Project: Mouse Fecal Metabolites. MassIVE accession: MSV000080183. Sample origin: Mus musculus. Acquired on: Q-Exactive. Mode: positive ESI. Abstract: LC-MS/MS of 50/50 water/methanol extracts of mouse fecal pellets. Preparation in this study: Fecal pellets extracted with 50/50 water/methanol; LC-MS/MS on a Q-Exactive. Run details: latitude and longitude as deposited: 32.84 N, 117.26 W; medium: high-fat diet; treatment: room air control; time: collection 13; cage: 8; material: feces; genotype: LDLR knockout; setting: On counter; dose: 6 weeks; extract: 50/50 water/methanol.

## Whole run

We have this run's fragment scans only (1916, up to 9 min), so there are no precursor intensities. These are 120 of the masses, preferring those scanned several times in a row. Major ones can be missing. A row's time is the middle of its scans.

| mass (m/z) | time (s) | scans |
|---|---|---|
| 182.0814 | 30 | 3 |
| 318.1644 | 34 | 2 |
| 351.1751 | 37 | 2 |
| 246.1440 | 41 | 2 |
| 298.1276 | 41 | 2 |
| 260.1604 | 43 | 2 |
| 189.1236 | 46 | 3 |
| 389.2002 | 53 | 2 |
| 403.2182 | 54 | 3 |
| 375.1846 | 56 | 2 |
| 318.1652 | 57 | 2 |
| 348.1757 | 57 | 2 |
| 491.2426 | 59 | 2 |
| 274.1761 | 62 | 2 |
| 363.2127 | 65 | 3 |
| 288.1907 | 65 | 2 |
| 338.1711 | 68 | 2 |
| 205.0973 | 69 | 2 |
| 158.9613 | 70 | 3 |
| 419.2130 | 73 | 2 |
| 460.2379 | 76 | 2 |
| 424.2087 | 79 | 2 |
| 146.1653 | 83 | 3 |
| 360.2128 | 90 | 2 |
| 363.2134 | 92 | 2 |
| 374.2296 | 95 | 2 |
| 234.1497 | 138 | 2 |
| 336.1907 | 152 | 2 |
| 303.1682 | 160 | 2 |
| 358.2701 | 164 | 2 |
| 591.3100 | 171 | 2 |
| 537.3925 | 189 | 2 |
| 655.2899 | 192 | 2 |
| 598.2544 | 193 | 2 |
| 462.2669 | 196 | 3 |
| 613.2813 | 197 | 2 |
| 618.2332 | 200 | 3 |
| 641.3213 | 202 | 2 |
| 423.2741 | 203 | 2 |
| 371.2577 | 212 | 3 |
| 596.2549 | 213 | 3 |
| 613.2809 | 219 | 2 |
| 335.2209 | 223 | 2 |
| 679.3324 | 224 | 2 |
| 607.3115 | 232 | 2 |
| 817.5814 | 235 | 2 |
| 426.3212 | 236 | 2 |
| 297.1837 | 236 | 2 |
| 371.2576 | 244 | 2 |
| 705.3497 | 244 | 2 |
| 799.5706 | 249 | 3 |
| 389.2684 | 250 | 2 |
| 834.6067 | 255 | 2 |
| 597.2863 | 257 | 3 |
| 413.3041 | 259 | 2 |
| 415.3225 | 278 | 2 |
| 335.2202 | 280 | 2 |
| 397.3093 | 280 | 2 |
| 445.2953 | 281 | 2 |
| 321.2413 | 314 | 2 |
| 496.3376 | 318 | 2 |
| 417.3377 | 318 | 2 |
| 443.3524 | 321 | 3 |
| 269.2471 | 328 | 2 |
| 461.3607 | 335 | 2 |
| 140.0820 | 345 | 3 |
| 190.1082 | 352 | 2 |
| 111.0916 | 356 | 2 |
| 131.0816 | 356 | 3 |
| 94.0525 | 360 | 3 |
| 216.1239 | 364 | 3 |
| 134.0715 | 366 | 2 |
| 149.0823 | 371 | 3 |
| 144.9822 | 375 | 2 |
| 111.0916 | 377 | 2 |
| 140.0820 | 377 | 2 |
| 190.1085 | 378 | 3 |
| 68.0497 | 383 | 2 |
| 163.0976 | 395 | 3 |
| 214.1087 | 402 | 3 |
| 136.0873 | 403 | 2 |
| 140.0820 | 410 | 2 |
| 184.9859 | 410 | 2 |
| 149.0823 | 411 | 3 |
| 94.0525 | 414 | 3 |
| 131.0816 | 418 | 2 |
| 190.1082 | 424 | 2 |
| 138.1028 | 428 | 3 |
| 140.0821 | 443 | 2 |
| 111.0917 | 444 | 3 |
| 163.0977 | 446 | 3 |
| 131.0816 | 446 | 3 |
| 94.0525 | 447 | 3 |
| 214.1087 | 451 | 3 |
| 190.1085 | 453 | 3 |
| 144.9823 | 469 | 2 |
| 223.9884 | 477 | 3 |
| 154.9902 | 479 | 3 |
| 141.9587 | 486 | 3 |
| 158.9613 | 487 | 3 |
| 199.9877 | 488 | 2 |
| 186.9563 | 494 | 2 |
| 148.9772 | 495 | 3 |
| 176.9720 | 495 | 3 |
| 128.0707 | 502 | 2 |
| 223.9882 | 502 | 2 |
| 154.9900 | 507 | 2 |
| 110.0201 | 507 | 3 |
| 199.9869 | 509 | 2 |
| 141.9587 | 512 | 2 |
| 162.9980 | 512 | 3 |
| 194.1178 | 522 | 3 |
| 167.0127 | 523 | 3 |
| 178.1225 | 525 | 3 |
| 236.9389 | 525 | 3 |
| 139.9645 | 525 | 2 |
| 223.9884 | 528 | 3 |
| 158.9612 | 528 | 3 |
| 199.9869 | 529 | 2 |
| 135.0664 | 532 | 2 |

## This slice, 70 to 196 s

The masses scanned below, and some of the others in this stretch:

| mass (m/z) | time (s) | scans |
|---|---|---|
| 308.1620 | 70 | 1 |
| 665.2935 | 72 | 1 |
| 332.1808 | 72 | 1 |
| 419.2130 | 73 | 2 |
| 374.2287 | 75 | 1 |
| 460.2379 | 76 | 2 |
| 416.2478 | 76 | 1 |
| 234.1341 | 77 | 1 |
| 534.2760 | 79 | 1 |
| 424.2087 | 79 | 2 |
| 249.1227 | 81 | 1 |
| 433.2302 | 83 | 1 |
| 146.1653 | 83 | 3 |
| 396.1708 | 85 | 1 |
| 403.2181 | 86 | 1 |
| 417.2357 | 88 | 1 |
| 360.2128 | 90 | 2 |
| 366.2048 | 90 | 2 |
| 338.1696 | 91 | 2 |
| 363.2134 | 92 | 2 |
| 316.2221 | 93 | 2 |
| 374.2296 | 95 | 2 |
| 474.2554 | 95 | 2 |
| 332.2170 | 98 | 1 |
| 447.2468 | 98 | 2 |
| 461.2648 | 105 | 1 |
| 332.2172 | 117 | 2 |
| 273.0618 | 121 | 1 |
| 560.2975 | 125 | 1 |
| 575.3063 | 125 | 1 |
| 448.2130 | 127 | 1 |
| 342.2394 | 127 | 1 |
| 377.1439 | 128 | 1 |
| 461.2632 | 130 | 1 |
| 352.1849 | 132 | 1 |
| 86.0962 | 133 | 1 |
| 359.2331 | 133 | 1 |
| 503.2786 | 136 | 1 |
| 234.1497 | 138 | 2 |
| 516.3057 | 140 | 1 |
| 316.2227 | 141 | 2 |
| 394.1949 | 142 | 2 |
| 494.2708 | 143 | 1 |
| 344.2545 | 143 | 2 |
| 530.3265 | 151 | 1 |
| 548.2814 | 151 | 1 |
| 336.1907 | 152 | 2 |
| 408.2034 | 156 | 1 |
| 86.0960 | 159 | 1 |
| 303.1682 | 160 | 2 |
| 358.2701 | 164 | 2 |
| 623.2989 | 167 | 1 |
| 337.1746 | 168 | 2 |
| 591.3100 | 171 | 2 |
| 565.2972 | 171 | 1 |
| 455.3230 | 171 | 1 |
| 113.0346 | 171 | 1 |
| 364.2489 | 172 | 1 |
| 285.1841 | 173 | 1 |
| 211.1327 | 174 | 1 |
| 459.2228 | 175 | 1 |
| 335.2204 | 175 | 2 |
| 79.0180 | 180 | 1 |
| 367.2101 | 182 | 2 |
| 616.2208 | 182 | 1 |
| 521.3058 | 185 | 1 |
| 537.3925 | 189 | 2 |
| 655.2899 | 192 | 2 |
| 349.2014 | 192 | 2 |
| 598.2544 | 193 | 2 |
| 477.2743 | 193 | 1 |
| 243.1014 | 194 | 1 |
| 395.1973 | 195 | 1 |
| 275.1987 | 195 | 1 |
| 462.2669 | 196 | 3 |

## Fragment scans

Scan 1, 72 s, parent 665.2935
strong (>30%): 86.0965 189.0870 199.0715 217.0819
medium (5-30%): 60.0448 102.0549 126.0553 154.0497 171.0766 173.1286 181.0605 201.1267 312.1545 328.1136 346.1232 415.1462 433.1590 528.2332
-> Ion C26H45N6O14+, likely [M+H]+ of C26H44N6O14; structure open.
Peaks: 60.0448 = C2H6NO+ | 86.0965 = C5H12N+ | 102.0549 = C4H8NO2+ | 126.0553 = C6H8NO2+ | 154.0497 = C7H8NO3+ | 171.0766 = C7H11N2O3+ | 173.1286 = C8H17N2O2+ | 181.0605 = C8H9N2O3+ | 189.0870 = C7H13N2O4+ | 201.1267 = C14H17O+ | 312.1545 = C14H22N3O5+ | 433.1590 = C16H25N4O10+

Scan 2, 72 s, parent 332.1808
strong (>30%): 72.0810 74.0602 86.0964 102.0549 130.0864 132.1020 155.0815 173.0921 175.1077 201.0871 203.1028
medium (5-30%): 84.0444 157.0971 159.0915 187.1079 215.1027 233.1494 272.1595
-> Ion C14H26N3O6+, likely [M+H]+ of C14H25N3O6; structure open.
Peaks: 72.0810 = C4H10N+ | 74.0602 = C3H8NO+ | 84.0444 = C4H6NO+ | 86.0964 = C5H12N+ | 102.0549 = C4H8NO2+ | 130.0864 = C6H12NO2+ | 132.1020 = C6H14NO2+ | 155.0815 = C7H11N2O2+ | 157.0971 = C7H13N2O2+ | 159.0915 = C10H11N2+ | 173.0921 = C7H13N2O3+ | 175.1077 = C7H15N2O3+ | 187.1079 = C8H15N2O3+ | 201.0871 = C8H13N2O4+ | 203.1028 = C8H15N2O4+ | 215.1027 = C9H15N2O4+ | 233.1494 = C10H21N2O4+ | 272.1595 = C12H22N3O4+

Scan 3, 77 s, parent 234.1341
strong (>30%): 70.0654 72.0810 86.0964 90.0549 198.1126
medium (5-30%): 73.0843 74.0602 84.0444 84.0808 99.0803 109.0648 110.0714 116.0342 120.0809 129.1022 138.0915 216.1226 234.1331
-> Ion C10H20NO5+, likely [M+H]+ of C10H19NO5; structure open.
Peaks: 70.0654 = C4H8N+ | 72.0810 = C4H10N+ | 74.0602 = C3H8NO+ | 84.0444 = C4H6NO+ | 84.0808 = C5H10N+ | 86.0964 = C5H12N+ | 90.0549 = C3H8NO2+ | 99.0803 = C6H11O+ | 109.0648 = C7H9O+ | 116.0342 = C4H6NO3+ | 120.0809 = C8H10N+ | 138.0915 = C8H12NO+ | 198.1126 = C10H16NO3+ | 216.1226 = C10H18NO4+ | 234.1331 = C10H20NO5+ (precursor)

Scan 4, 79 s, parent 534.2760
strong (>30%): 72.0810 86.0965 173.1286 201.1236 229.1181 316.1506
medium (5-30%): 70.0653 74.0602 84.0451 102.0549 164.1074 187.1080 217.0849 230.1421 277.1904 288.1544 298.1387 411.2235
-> Ion C22H40N5O10+, likely [M+H]+ of C22H39N5O10; structure open.
Peaks: 70.0653 = C4H8N+ | 72.0810 = C4H10N+ | 74.0602 = C3H8NO+ | 84.0451 = C4H6NO+ | 86.0965 = C5H12N+ | 102.0549 = C4H8NO2+ | 164.1074 = C10H14NO+ | 173.1286 = C8H17N2O2+ | 187.1080 = C8H15N2O3+ | 201.1236 = C9H17N2O3+ | 217.0849 = C13H13O3+ | 229.1181 = C10H17N2O4+ | 230.1421 = C14H18N2O+• | 277.1904 = C16H25N2O2+ | 288.1544 = C12H22N3O5+ | 298.1387 = C13H20N3O5+ | 316.1506 = C13H22N3O6+
Chance of each structure for C22H39N5O10 [M+H]+: CC(C)CC(NC(=O)C(CO)NC(=O)C(CCC(=O)O)NC(=O)C(N)C(C)C)C(=O)NC(CO)C(=O)O (in silico) (6%) | CCC(C)C(NC(=O)C(CO)NC(=O)C(CCC(=O)O)NC(=O)C(N)C(C)C)C(=O)NC(CO)C(=O)O (in silico) (4%) | none of these (90%)

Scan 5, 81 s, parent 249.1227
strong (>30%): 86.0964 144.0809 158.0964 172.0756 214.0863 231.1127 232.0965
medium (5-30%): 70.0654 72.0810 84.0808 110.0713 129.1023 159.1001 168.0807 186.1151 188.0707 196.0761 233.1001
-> The ion is C13H17N2O3+.
Peaks: 70.0654 = C4H8N+ | 72.0810 = C4H10N+ | 84.0808 = C5H10N+ | 86.0964 = C5H12N+ | 129.1023 = C6H13N2O+ | 144.0809 = C10H10N+ | 158.0964 = C11H12N+ | 168.0807 = C12H10N+ | 172.0756 = C11H10NO+ | 186.1151 = C12H14N2+• | 188.0707 = C11H10NO2+ | 196.0761 = C13H10NO+ | 214.0863 = C13H12NO2+ | 231.1127 = C13H15N2O2+ | 232.0965 = C13H14NO3+
Chance of each structure for C13H16N2O3 [M+H]+: 2-amino-3-[2-(2-hydroxyethyl)-1H-indol-3-yl]propanoic acid, NC(Cc1c(CCO)[nH]c2ccccc12)C(=O)O (20%) | none of these (80%)

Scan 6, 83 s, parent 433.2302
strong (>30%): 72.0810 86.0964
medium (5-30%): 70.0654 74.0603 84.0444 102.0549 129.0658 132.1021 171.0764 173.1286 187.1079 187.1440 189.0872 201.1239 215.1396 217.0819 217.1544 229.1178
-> Ion C18H33N4O8+, likely [M+H]+ of C18H32N4O8; structure open. Class: Polypeptides.
Peaks: 70.0654 = C4H8N+ | 72.0810 = C4H10N+ | 74.0603 = C3H8NO+ | 84.0444 = C4H6NO+ | 86.0964 = C5H12N+ | 102.0549 = C4H8NO2+ | 129.0658 = C5H9N2O2+ | 132.1021 = C6H14NO2+ | 171.0764 = C7H11N2O3+ | 173.1286 = C8H17N2O2+ | 187.1079 = C8H15N2O3+ | 187.1440 = C9H19N2O2+ | 189.0872 = C7H13N2O4+ | 201.1239 = C9H17N2O3+ | 215.1396 = C10H19N2O3+ | 217.0819 = C8H13N2O5+ | 217.1544 = C10H21N2O3+ | 229.1178 = C10H17N2O4+

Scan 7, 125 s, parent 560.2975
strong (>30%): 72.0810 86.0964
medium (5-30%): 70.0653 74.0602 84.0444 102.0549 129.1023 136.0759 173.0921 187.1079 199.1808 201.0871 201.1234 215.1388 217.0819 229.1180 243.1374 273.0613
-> Low-mass fragments fit 102.0549 C4H8NO2+, 86.0964 C5H12N+, 84.0444 C4H6NO+, 74.0602 C3H8NO+, 72.0810 C4H10N+, 70.0653 C4H8N+. Possible markers: 86.0964 (leucine or isoleucine immonium), 70.0653 (proline immonium). Formula: undetermined. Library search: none.

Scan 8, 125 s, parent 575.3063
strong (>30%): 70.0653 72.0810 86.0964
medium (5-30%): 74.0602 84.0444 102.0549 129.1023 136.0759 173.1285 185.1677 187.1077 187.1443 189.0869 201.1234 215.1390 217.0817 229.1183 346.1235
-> Low-mass fragments fit 102.0549 C4H8NO2+, 86.0964 C5H12N+, 84.0444 C4H6NO+, 74.0602 C3H8NO+, 72.0810 C4H10N+, 70.0653 C4H8N+. Possible markers: 86.0964 (leucine or isoleucine immonium), 70.0653 (proline immonium). Formula: undetermined. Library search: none.

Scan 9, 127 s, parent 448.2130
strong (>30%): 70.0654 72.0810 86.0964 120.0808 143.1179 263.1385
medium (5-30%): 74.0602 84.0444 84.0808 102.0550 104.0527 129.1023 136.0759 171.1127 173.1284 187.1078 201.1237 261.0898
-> Low-mass fragments fit 120.0808 C8H10N+, 102.0550 C4H8NO2+, 86.0964 C5H12N+, 84.0808 C5H10N+, 84.0444 C4H6NO+, 74.0602 C3H8NO+, 72.0810 C4H10N+, 70.0654 C4H8N+. Possible markers: 120.0808 (phenylalanine immonium), 86.0964 (leucine or isoleucine immonium), 70.0654 (proline immonium). Ranked ion formulas (unconfirmed): C19H34N3O7S+, score 0.17. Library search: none.

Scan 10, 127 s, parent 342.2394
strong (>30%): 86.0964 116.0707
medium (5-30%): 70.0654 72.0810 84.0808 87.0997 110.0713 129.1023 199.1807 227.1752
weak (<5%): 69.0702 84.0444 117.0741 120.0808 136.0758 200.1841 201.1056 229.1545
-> [M+H]+ of C17H31N3O4; a weak lead is Ile-Ile-Pro, CCC(C)C(N)C(=O)NC(C(=O)N1CCCC1C(=O)O)C(C)CC or something close to it. Class: Carboxylic acids and derivatives.
Peaks: 70.0654 = C4H8N+ | 72.0810 = C4H10N+ | 84.0444 = C4H6NO+ | 84.0808 = C5H10N+ | 86.0964 = C5H12N+ | 110.0713 = C5H8N3+ | 116.0707 = C5H10NO2+ | 120.0808 = C8H10N+ | 129.1023 = C6H13N2O+ | 199.1807 = C11H23N2O+ | 227.1752 = C12H23N2O2+
Chance of each structure for C17H31N3O4 [M+H]+: Ile-Ile-Pro, CCC(C)C(N)C(=O)NC(C(=O)N1CCCC1C(=O)O)C(C)CC (25%) | Ile-Leu-Pro, CCC(C)C(N)C(=O)NC(CC(C)C)C(=O)N1CCCC1C(=O)O (8%) | Leu-Ile-Pro, CCC(C)C(NC(=O)C(N)CC(C)C)C(=O)N1CCCC1C(=O)O (5%) | Leu-Leu-Pro, CC(C)CC(N)C(=O)NC(CC(C)C)C(=O)N1CCCC1C(=O)O (5%) | none of these (57%)

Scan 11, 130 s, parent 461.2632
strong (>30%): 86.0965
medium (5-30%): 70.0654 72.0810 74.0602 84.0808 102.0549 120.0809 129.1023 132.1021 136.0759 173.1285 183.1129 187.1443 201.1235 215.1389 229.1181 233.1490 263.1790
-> Ion C20H37N4O8+, likely [M+H]+ of C20H36N4O8; structure open. This scan alone may not settle the call.
Peaks: 70.0654 = C4H8N+ | 72.0810 = C4H10N+ | 74.0602 = C3H8NO+ | 84.0808 = C5H10N+ | 86.0965 = C5H12N+ | 102.0549 = C4H8NO2+ | 120.0809 = C8H10N+ | 129.1023 = C6H13N2O+ | 132.1021 = C6H14NO2+ | 136.0759 = C8H10NO+ | 173.1285 = C8H17N2O2+ | 183.1129 = C9H15N2O2+ | 187.1443 = C9H19N2O2+ | 201.1235 = C9H17N2O3+ | 215.1389 = C10H19N2O3+ | 229.1181 = C10H17N2O4+ | 233.1490 = C10H21N2O4+

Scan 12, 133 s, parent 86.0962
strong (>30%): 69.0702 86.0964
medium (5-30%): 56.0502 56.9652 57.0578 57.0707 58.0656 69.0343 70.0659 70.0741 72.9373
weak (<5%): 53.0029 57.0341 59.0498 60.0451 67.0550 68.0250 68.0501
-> Ion C5H12N+, likely [M+H]+ of C5H11N; structure open.
Peaks: 56.0502 = C3H6N+ | 57.0707 = C4H9+ | 58.0656 = C3H8N+ | 69.0702 = C5H9+ | 70.0659 = C4H8N+ | 86.0964 = C5H12N+ (precursor)
Chance of each structure for C5H11N [M+H]+: Piperidine, C1CCNCC1 (8%) | pentan-2-imine, CCCC(C)=N (7%) | none of these (85%)

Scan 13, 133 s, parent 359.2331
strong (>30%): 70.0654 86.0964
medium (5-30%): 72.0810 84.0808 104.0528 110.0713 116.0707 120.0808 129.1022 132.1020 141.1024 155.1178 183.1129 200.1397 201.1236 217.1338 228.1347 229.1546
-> Low-mass fragments fit 120.0808 C8H10N+, 116.0707 C5H10NO2+, 86.0964 C5H12N+, 84.0808 C5H10N+, 72.0810 C4H10N+, 70.0654 C4H8N+. Possible markers: 120.0808 (phenylalanine immonium), 86.0964 (leucine or isoleucine immonium), 70.0654 (proline immonium). Ranked ion formulas (unconfirmed): C21H31N2O3+, score 0.44. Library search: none.

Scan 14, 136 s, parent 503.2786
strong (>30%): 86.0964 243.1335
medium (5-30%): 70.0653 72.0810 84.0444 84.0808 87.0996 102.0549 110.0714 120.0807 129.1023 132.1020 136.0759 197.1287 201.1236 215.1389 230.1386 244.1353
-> Low-mass fragments fit 120.0807 C8H10N+, 102.0549 C4H8NO2+, 86.0964 C5H12N+, 84.0808 C5H10N+, 84.0444 C4H6NO+, 72.0810 C4H10N+, 70.0653 C4H8N+. Possible markers: 86.0964 (leucine or isoleucine immonium), 70.0653 (proline immonium). Ranked ion formulas (unconfirmed): C24H43N2O7S+, score 0.11. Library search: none.

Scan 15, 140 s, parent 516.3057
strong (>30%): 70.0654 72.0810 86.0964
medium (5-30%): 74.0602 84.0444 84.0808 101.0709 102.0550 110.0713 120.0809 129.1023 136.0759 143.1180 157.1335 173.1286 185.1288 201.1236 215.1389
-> Ion C23H42N5O8+, likely [M+H]+ of C23H41N5O8; structure open.
Peaks: 70.0654 = C4H8N+ | 72.0810 = C4H10N+ | 74.0602 = C3H8NO+ | 84.0444 = C4H6NO+ | 84.0808 = C5H10N+ | 86.0964 = C5H12N+ | 101.0709 = C4H9N2O+ | 102.0550 = C4H8NO2+ | 110.0713 = C5H8N3+ | 120.0809 = C8H10N+ | 129.1023 = C6H13N2O+ | 136.0759 = C8H10NO+ | 143.1180 = C7H15N2O+ | 157.1335 = C8H17N2O+ | 173.1286 = C8H17N2O2+ | 185.1288 = C9H17N2O2+ | 201.1236 = C9H17N2O3+ | 215.1389 = C10H19N2O3+

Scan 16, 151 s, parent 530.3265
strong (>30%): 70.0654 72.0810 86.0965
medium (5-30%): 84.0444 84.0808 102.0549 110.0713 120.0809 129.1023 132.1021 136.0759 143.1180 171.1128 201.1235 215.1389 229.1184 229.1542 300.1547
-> Low-mass fragments fit 120.0809 C8H10N+, 102.0549 C4H8NO2+, 86.0965 C5H12N+, 84.0808 C5H10N+, 84.0444 C4H6NO+, 72.0810 C4H10N+, 70.0654 C4H8N+. Possible markers: 86.0965 (leucine or isoleucine immonium), 70.0654 (proline immonium). Formula: undetermined. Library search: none.

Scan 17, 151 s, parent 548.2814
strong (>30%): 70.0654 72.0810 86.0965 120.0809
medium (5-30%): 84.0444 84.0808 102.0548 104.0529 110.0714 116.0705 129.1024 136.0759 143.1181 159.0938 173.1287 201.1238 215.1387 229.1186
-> Low-mass fragments fit 120.0809 C8H10N+, 116.0705 C5H10NO2+, 102.0548 C4H8NO2+, 86.0965 C5H12N+, 84.0808 C5H10N+, 84.0444 C4H6NO+, 72.0810 C4H10N+, 70.0654 C4H8N+. Possible markers: 120.0809 (phenylalanine immonium), 86.0965 (leucine or isoleucine immonium), 70.0654 (proline immonium). Ranked ion formulas (unconfirmed): C24H42N3O11+, score 0.08. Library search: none.

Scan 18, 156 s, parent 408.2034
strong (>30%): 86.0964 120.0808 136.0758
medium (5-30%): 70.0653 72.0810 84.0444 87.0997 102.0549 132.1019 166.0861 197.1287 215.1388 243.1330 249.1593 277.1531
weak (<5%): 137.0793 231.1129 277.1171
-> Tentative composition C21H30NO7+. The call may need more than this one scan.
Peaks: 166.0861 = C9H12NO2+

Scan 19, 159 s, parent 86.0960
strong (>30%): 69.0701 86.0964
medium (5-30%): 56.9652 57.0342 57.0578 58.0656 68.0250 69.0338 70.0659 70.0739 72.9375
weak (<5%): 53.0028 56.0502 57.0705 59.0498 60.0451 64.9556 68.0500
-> Ion C5H12N+, likely [M+H]+ of C5H11N; structure open.
Peaks: 56.0502 = C3H6N+ | 58.0656 = C3H8N+ | 69.0701 = C5H9+ | 70.0659 = C4H8N+ | 86.0964 = C5H12N+ (precursor)
Chance of each structure for C5H11N [M+H]+: Piperidine, C1CCNCC1 (8%) | pentan-2-imine, CCCC(C)=N (7%) | none of these (85%)

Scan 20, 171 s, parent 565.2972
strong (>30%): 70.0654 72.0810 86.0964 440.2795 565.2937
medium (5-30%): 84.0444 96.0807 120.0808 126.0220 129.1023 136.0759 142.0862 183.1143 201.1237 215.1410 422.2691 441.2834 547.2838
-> Tentative composition C26H41N6O8+. Another ion of the same compound would help confirm this.
Peaks: 70.0654 = C4H8N+ | 72.0810 = C4H10N+ | 84.0444 = C4H6NO+ | 86.0964 = C5H12N+ | 96.0807 = C6H10N+ | 120.0808 = C8H10N+ | 129.1023 = C6H13N2O+ | 136.0759 = C8H10NO+ | 142.0862 = C7H12NO2+ | 201.1237 = C9H17N2O3+ | 215.1410 = C13H17N3+• | 565.2937 = C26H41N6O8+ (precursor)

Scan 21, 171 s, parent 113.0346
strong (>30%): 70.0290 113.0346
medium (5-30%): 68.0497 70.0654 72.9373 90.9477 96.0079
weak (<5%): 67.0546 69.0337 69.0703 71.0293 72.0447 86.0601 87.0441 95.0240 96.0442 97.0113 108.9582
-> [M+H]+ of C4H4N2O2, probably Uracil, O=c1cc[nH]c(=O)[nH]1.
Peaks: 70.0290 = C3H4NO+ | 95.0240 = C4H3N2O+ | 96.0079 = C4H2NO2+ | 113.0346 = C4H5N2O2+ (precursor)
Chance of each structure for C4H4N2O2 [M+H]+: Uracil, O=c1cc[nH]c(=O)[nH]1 (77%) | none of these (23%)

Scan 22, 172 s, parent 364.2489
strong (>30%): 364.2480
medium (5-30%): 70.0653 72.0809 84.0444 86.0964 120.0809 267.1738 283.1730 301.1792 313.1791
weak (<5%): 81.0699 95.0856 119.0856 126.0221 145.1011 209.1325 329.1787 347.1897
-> Low-mass fragments fit 145.1011 C11H13+, 120.0809 C8H10N+, 119.0856 C9H11+, 95.0856 C7H11+, 86.0964 C5H12N+, 84.0444 C4H6NO+, 81.0699 C6H9+, 72.0809 C4H10N+, 70.0653 C4H8N+. Possible markers: 120.0809 (phenylalanine immonium), 86.0964 (leucine or isoleucine immonium), 84.0444 (glutamate or glutamine fragment). Ranked ion formulas (unconfirmed): C21H34NO4+, score 0.25. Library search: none.

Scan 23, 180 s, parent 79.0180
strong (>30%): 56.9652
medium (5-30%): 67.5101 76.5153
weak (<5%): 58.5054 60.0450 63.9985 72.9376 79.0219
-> Tentative composition C5H3O+. May be an in-source fragment. Much of the strong signal is not assigned to this ion.

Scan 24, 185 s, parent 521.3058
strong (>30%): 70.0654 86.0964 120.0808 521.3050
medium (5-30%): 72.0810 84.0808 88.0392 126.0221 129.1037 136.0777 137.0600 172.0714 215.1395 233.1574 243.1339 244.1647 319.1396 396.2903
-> Low-mass fragments fit 120.0808 C8H10N+, 88.0392 C3H6NO2+, 86.0964 C5H12N+, 84.0808 C5H10N+, 72.0810 C4H10N+, 70.0654 C4H8N+. Possible markers: 120.0808 (phenylalanine immonium), 86.0964 (leucine or isoleucine immonium), 70.0654 (proline immonium). Formula: undetermined. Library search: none.

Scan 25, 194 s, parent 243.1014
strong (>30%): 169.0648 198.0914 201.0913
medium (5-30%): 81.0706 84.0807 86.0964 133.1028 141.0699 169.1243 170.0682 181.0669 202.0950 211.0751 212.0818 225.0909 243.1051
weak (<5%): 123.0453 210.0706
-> Precursor loses H2O to 225.0909, CH4O to 211.0751, C2H2O to 201.0913. Low-mass fragments fit 141.0699 C11H9+, 86.0964 C5H12N+, 84.0807 C5H10N+, 81.0706 C6H9+. Formula: undetermined. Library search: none.

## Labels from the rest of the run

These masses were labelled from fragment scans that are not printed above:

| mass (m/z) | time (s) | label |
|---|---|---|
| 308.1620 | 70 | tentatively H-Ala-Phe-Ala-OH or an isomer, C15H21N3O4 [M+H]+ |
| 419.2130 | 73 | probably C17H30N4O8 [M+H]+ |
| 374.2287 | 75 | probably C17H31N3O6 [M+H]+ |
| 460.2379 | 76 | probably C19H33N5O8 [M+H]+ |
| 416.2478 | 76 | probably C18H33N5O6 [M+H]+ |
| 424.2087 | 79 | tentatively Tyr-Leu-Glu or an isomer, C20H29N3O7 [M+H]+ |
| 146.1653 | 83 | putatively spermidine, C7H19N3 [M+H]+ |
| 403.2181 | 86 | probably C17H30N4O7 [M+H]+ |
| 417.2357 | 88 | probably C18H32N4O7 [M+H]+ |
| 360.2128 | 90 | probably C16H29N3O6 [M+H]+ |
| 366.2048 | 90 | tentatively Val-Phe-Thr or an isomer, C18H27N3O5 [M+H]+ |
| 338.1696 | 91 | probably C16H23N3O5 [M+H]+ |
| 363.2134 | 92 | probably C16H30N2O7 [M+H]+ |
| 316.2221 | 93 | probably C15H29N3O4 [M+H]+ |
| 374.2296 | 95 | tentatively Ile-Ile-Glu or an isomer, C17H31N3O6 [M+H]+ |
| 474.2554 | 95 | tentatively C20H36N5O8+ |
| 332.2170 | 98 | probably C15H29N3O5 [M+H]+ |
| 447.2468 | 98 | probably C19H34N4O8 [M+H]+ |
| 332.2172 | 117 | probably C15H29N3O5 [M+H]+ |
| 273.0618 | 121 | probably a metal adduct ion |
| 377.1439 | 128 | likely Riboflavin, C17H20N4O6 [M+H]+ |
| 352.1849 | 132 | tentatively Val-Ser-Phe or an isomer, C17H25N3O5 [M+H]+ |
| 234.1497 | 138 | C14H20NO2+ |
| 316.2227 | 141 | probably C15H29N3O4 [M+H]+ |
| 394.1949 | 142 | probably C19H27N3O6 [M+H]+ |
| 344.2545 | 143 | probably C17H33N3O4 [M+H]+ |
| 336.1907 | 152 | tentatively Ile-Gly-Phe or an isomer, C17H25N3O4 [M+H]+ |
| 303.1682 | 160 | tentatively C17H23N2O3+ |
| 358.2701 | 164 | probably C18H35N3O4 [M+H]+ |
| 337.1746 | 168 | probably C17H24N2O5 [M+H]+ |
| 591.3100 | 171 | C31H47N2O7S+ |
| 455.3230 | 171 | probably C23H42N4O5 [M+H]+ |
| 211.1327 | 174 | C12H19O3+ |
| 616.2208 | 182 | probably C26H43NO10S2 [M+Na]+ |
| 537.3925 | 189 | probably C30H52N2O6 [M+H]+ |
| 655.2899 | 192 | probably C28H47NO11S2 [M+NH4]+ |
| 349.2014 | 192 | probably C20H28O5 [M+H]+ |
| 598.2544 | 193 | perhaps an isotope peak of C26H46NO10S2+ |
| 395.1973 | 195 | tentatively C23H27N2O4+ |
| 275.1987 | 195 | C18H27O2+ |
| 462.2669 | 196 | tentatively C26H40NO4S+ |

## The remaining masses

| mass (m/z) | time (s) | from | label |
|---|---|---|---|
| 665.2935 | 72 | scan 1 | probably C26H44N6O14 [M+H]+ |
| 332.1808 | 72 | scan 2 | probably C14H25N3O6 [M+H]+ |
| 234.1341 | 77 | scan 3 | probably C10H19NO5 [M+H]+ |
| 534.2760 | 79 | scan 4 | probably C22H39N5O10 [M+H]+ |
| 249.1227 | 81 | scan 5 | C13H17N2O3+ |
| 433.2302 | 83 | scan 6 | probably C18H32N4O8 [M+H]+ |
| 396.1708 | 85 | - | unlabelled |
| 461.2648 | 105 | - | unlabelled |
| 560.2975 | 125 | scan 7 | unlabelled |
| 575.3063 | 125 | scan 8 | unlabelled |
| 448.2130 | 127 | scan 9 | unlabelled |
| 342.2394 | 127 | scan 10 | tentatively Ile-Ile-Pro or an isomer, C17H31N3O4 [M+H]+ |
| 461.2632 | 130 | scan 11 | probably C20H36N4O8 [M+H]+ |
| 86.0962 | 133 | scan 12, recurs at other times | probably C5H11N [M+H]+ (perhaps background, or a peak's tail) |
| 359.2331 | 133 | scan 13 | unlabelled |
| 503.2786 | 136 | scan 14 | unlabelled |
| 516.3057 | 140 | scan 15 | probably C23H41N5O8 [M+H]+ |
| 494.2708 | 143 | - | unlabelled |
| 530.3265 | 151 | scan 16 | unlabelled |
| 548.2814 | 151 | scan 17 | unlabelled |
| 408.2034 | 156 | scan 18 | tentatively C21H30NO7+ |
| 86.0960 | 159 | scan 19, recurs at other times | probably C5H11N [M+H]+ (perhaps background, or a peak's tail) |
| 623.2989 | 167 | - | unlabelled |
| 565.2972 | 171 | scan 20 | tentatively C26H41N6O8+ |
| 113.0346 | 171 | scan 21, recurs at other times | likely Uracil, C4H4N2O2 [M+H]+ (perhaps background, or a peak's tail) |
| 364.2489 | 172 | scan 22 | unlabelled |
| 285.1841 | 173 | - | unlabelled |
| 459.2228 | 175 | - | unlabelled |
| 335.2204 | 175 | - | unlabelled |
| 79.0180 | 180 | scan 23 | tentatively C5H3O+ (the spectrum may be mixed) |
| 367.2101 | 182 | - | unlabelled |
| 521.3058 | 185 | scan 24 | unlabelled |
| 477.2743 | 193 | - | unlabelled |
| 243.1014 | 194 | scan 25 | unlabelled |